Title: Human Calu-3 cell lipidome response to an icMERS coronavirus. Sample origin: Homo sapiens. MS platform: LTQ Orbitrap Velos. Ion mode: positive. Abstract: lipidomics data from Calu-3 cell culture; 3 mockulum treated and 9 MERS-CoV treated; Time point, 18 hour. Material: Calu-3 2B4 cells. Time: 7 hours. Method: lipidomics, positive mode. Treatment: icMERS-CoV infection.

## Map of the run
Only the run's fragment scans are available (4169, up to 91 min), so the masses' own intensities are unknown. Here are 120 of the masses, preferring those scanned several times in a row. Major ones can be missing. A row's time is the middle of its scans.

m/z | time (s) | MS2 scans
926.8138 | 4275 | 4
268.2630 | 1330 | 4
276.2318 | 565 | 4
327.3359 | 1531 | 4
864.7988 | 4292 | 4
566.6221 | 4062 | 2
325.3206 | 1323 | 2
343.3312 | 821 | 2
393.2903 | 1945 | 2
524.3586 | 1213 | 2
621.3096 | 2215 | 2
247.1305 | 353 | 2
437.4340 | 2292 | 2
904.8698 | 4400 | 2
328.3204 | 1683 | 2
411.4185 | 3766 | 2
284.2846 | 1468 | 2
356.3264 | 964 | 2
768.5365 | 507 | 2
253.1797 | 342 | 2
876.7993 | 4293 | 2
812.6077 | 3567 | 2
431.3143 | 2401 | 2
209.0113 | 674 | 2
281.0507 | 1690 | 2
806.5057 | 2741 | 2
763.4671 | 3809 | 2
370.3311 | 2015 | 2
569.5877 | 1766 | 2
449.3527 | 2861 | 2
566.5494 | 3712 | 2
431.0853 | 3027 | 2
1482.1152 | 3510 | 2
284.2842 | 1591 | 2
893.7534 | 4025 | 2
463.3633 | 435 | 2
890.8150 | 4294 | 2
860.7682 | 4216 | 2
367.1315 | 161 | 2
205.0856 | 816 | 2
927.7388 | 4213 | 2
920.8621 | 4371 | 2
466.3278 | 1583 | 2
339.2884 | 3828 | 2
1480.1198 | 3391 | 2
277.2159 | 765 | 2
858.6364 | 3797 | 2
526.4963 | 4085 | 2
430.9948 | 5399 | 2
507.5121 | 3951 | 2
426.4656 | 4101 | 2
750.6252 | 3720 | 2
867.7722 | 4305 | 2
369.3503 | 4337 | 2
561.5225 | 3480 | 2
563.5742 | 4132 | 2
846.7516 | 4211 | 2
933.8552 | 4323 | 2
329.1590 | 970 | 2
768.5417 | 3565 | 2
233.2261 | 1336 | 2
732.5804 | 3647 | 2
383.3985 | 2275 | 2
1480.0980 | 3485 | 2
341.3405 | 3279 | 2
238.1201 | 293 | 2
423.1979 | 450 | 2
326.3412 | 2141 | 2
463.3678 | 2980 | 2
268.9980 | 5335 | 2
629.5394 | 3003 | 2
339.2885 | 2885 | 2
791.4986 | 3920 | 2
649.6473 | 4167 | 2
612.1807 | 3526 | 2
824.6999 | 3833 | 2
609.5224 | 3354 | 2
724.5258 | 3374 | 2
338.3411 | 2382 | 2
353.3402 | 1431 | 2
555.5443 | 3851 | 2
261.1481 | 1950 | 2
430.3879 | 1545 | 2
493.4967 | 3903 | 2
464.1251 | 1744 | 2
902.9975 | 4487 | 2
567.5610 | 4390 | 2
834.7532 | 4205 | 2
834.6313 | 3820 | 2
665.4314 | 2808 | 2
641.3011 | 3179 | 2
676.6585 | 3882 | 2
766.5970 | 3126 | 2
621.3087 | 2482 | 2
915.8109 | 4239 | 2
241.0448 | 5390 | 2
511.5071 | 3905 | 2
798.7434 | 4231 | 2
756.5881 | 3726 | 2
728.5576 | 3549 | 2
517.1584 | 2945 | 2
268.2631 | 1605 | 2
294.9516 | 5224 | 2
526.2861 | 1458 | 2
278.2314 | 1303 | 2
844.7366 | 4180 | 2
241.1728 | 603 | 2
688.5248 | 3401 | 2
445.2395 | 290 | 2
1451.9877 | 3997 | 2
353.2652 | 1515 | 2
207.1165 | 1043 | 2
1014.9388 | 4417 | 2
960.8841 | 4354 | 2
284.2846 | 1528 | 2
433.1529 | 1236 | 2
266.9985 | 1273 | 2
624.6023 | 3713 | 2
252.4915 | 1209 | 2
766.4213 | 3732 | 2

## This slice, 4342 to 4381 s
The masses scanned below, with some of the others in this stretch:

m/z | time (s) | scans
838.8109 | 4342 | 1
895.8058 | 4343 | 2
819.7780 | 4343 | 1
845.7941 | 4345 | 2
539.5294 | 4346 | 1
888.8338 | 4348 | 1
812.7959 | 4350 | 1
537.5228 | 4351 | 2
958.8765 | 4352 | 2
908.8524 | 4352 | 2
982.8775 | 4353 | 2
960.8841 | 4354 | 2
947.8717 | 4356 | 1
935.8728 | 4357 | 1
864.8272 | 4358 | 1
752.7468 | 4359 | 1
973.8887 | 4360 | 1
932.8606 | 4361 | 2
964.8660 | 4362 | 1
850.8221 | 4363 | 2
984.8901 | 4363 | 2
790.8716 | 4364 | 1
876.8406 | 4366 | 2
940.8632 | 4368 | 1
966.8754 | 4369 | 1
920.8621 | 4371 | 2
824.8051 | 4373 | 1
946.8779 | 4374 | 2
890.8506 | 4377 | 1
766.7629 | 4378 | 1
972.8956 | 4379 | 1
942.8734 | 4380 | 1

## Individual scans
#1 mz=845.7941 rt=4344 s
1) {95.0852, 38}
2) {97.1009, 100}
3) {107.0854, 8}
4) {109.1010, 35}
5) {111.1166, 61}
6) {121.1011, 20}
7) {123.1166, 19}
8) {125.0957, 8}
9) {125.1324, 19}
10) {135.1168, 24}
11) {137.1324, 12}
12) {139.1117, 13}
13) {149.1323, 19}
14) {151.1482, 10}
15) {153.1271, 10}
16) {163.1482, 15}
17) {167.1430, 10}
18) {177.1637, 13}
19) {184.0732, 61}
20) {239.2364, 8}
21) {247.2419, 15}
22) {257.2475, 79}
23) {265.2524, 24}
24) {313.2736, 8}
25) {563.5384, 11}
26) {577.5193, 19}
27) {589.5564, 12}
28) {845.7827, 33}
Fragments with one fitting formula: 167.1430 C11H19O+, 163.1482 C12H19+, 153.1271 C10H17O+, 151.1482 C11H19+, 149.1323 C11H17+, 139.1117 C9H15O+, 137.1324 C10H17+, 135.1168 C10H15+, 125.1324 C9H17+, 123.1166 C9H15+, 121.1011 C9H13+, 111.1166 C8H15+, 109.1010 C8H13+, 107.0854 C8H11+, 97.1009 C7H13+, 95.0852 C7H11+.

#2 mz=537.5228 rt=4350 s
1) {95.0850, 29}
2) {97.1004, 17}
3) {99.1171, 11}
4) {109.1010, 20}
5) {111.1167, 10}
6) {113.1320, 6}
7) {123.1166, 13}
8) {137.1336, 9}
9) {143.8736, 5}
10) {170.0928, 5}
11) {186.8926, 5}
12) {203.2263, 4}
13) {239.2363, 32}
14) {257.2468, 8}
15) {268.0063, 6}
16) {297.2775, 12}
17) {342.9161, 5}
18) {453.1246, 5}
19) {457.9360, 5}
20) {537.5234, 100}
Formula candidates: C35H69O3+, score 0.89. If right, neutral C35H68O3, [M+H]+. If C35H69O3+: assigned product ions: 297.2775 C19H37O2+, 257.2468 C16H33O2+, 239.2363 C16H31O+, 123.1166 C9H15+, 113.1320 C8H17+, 111.1167 C8H15+, 109.1010 C8H13+, 99.1171 C7H15+, 97.1004 C7H13+, 95.0850 C7H11+.

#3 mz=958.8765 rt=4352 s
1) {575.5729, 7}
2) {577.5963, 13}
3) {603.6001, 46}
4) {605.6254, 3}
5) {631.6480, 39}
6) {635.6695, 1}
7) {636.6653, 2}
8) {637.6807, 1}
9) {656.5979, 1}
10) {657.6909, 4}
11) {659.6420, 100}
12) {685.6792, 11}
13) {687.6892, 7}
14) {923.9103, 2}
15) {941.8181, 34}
Best ion formula, uncertain: C61H116NO6+.

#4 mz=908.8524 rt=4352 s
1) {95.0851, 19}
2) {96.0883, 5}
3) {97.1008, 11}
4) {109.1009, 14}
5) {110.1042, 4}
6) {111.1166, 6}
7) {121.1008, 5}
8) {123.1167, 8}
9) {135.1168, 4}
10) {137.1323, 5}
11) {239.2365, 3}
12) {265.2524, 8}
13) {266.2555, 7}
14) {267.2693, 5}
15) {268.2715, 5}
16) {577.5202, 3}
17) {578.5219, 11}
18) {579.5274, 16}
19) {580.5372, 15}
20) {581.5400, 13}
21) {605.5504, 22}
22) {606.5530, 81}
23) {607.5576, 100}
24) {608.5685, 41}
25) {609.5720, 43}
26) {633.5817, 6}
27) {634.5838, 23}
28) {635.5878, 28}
Composition C57H112NO6+; not identified further. What was isolated is the M+2 isotope of that ion.

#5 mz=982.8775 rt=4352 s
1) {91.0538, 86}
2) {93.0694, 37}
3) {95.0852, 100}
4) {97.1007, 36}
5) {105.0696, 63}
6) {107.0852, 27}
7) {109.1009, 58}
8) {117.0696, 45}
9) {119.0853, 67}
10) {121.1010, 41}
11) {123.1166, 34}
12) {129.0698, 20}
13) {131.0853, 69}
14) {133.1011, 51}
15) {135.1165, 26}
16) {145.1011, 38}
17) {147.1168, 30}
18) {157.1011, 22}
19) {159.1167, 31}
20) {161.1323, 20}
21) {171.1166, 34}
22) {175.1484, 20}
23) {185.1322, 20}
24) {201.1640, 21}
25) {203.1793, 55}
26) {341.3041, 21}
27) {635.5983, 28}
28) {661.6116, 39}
triacylglycerol; TG 60:5; C63H112O6; [M+NH4]+.
Peak formulas, by exact mass: 661.6116: C43H81O4+; 635.5983: C41H79O4+; 341.3041: C21H41O3+; 203.1793: C15H23+; 201.1640: C15H21+; 185.1322: C14H17+; 175.1484: C13H19+; 171.1166: C13H15+; 161.1323: C12H17+; 159.1167: C12H15+; 157.1011: C12H13+; 147.1168: C11H15+; 145.1011: C11H13+; 135.1165: C10H15+; 133.1011: C10H13+; 131.0853: C10H11+; 129.0698: C10H9+; 123.1166: C9H15+; 121.1010: C9H13+; 119.0853: C9H11+; 117.0696: C9H9+; 109.1009: C8H13+; 107.0852: C8H11+; 105.0696: C8H9+; 97.1007: C7H13+; 95.0852: C7H11+; 93.0694: C7H9+; 91.0538: C7H7+

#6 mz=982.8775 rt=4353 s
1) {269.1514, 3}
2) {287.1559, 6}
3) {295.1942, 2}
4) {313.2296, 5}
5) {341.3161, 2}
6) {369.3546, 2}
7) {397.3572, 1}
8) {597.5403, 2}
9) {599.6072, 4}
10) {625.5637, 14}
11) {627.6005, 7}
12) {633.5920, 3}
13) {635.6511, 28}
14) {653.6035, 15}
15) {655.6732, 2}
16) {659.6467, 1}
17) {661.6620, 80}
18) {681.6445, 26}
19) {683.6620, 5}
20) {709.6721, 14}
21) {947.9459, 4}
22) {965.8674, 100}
Best ion formula, uncertain: C63H116NO6+. A better scan would help confirm this. Estimated probability 0.87.
Peak formulas, by exact mass: 661.6620: C48H85+; 653.6035: C41H81O5+; 635.6511: C46H83+

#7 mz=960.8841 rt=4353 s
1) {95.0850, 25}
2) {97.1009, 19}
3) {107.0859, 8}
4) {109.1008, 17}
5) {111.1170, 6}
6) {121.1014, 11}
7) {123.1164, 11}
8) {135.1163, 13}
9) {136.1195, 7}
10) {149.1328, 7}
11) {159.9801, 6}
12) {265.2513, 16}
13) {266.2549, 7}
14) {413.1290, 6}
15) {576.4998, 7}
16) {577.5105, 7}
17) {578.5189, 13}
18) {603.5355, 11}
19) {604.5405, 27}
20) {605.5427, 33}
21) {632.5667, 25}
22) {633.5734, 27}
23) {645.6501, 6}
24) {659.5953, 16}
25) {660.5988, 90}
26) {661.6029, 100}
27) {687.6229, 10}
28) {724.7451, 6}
Composition C61H116NO6+; not identified further. What was isolated is the M+2 isotope of that ion.

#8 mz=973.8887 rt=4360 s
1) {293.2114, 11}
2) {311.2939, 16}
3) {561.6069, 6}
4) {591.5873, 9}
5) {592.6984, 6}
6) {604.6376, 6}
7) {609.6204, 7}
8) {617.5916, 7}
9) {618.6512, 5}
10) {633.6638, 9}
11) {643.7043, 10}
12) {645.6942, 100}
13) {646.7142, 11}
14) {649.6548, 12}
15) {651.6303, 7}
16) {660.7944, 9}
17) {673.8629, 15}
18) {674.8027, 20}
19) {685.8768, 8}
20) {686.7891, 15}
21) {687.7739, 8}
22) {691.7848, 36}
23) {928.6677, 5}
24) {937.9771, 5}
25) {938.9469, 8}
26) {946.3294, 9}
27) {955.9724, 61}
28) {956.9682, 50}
Best ion formula, uncertain: C61H117N2O6+. Another ion of the same compound would help confirm this.

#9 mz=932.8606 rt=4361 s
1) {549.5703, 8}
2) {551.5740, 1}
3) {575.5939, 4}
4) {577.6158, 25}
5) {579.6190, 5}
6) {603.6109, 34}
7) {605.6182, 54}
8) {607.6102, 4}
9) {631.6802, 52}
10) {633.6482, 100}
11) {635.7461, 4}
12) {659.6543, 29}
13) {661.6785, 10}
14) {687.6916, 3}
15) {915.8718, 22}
Best ion formula, uncertain: C59H114NO6+.

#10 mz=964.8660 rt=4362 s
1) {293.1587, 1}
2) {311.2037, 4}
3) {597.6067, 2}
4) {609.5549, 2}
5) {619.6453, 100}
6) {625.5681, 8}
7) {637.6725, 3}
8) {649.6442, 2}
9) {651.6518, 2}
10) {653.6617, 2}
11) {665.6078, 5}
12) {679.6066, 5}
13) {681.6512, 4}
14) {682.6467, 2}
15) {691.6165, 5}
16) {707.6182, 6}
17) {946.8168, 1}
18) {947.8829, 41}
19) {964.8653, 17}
Best ion formula, uncertain: C63H114NO5+. A better scan would help confirm this.

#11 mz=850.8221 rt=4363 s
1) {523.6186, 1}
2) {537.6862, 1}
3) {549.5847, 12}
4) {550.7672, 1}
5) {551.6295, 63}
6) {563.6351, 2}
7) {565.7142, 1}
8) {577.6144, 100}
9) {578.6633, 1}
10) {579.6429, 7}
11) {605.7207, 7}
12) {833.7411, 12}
Best ion formula, uncertain: C54H108NO5+. A better scan would help confirm this. Estimated probability 0.82.
Peak formulas, by exact mass: 579.6429: C40H83O+

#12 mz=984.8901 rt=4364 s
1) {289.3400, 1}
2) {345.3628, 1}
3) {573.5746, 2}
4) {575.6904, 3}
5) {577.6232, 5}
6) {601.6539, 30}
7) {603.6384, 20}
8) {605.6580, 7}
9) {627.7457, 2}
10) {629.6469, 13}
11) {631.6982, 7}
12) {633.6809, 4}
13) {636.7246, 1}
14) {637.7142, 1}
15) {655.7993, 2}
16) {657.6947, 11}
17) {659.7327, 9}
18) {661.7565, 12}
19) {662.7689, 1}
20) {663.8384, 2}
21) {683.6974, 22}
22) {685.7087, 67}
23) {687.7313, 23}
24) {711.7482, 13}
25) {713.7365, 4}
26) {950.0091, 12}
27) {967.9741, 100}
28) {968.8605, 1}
Best ion formula, uncertain: C63H118NO6+.

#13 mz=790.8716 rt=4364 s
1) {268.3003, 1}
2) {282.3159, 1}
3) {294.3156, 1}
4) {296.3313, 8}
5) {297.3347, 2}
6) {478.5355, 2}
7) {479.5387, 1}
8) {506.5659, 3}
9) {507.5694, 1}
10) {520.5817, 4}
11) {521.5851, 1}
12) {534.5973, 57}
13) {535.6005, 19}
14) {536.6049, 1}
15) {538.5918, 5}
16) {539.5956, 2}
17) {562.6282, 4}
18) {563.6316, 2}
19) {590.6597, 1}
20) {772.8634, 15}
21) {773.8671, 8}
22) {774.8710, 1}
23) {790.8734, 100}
Tentatively N,N-dioctadecyloctadecan-1-amine oxide, CCCCCCCCCCCCCCCCCC[N+]([O-])(CCCCCCCCCCCCCCCCCC)CCCCCCCCCCCCCCCCCC or a related isomer (C54H111NO, [M+H]+). Estimated probability 0.60.
Peak formulas, by exact mass: 790.8734: C54H112NO+ precursor; 772.8634: C54H110N+ (H2O lost); 562.6282: C39H80N+; 538.5918: C36H76NO+; 534.5973: C37H76N+; 520.5817: C36H74N+; 506.5659: C35H72N+; 296.3313: C20H42N+

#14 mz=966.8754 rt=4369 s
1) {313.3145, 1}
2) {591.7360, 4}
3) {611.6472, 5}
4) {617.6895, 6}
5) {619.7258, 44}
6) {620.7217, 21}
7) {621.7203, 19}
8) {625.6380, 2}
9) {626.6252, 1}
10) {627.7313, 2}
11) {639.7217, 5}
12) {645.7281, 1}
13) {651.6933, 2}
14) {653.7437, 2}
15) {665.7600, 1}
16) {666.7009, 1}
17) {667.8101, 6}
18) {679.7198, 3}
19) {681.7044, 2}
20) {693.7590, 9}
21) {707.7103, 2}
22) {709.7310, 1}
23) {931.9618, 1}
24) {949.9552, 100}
Best ion formula, uncertain: C63H114NO5+. What was isolated is the M+2 isotope of that ion.

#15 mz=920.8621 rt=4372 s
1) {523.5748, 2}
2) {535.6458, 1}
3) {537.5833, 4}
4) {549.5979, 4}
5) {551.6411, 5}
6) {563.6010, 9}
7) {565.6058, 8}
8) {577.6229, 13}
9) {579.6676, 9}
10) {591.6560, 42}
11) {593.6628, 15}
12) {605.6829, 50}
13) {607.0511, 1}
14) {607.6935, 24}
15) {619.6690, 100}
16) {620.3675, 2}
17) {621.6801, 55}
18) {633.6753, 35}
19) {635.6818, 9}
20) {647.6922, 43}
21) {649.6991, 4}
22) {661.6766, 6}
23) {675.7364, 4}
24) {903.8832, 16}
Best ion formula, uncertain: C58H114NO6+.

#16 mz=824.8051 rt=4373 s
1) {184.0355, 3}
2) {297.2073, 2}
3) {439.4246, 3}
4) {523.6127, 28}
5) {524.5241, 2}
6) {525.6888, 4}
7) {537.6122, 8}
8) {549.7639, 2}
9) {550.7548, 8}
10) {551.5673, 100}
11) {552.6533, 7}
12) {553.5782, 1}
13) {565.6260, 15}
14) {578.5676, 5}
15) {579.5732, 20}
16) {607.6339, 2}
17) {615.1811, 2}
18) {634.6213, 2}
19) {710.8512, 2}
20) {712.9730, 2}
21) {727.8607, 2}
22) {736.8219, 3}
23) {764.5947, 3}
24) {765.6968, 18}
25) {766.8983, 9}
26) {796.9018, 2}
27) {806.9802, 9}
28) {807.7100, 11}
Best ion formula, uncertain: C52H106NO5+.

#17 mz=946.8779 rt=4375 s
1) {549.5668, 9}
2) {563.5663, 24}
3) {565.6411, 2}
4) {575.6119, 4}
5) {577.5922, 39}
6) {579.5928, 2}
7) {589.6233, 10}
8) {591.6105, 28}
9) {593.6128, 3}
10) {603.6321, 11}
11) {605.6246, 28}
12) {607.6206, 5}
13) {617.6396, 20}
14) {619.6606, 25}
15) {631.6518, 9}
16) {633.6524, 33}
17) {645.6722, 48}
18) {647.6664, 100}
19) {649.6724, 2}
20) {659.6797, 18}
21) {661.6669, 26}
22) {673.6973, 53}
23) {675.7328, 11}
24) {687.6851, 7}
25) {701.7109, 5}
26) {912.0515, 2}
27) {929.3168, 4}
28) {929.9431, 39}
Best ion formula, uncertain: C60H116NO6+.

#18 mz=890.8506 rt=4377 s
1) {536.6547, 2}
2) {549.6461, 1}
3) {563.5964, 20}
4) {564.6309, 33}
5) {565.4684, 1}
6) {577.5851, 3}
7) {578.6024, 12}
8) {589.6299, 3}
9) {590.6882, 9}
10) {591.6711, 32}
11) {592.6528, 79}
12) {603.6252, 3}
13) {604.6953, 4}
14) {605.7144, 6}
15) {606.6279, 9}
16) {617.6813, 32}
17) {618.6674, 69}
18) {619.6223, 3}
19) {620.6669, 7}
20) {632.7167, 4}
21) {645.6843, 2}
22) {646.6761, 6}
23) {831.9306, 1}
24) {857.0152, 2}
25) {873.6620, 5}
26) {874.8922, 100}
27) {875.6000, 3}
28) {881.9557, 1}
Best ion formula, uncertain: C57H112NO5+. Estimated probability 0.56.
Peak formulas, by exact mass: 620.6669: C42H86NO+

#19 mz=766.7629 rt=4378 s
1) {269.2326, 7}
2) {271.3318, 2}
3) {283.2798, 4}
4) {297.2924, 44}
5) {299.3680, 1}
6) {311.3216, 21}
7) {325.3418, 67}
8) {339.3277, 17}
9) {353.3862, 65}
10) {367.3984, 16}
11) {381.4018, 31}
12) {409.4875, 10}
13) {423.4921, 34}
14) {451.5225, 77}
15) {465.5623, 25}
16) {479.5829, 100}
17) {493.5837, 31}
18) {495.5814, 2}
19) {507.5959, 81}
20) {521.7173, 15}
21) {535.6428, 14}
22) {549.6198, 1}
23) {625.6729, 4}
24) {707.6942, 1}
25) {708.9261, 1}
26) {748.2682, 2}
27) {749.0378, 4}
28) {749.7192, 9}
Best ion formula, uncertain: C49H100NO4+.

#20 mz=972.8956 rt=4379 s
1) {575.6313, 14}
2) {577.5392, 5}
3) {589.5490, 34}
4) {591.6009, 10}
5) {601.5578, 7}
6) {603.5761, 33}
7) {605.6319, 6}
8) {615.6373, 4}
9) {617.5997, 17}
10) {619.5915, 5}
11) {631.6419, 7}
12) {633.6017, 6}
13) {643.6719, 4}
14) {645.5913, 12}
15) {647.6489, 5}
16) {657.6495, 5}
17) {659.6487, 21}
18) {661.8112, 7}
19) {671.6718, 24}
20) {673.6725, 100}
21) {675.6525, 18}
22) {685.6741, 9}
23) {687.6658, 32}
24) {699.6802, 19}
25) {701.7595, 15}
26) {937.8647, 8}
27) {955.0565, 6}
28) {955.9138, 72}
Best ion formula, uncertain: C62H118NO6+.

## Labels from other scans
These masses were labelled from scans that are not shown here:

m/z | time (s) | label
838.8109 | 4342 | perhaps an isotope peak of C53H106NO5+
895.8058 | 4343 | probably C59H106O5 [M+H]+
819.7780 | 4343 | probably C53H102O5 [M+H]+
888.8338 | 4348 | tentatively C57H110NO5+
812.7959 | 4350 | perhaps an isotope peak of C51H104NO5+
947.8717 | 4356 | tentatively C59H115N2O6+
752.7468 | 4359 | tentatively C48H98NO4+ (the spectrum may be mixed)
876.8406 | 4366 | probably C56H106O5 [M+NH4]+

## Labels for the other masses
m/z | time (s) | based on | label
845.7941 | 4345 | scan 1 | unassigned
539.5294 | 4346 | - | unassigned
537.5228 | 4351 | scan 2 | unassigned
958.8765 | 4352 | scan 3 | tentatively C61H116NO6+
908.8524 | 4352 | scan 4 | perhaps an isotope peak of C57H112NO6+
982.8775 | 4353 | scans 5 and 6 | TG 60:5, C63H112O6 [M+NH4]+
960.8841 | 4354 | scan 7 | perhaps an isotope peak of C61H116NO6+
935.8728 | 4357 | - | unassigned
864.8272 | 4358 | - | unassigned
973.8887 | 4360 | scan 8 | tentatively C61H117N2O6+
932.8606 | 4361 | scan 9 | tentatively C59H114NO6+
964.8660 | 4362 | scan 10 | tentatively C63H114NO5+
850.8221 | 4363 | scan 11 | tentatively C54H108NO5+
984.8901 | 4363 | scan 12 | tentatively C63H118NO6+
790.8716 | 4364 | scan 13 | tentatively N,N-dioctadecyloctadecan-1-amine oxide or an isomer, C54H111NO [M+H]+, usually a lab contaminant
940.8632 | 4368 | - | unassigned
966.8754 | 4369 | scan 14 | perhaps an isotope peak of C63H114NO5+
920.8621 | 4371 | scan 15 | tentatively C58H114NO6+
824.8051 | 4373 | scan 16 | tentatively C52H106NO5+
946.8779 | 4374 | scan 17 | tentatively C60H116NO6+
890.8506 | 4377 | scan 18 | tentatively C57H112NO5+
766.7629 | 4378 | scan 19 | tentatively C49H100NO4+
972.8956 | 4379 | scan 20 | tentatively C62H118NO6+
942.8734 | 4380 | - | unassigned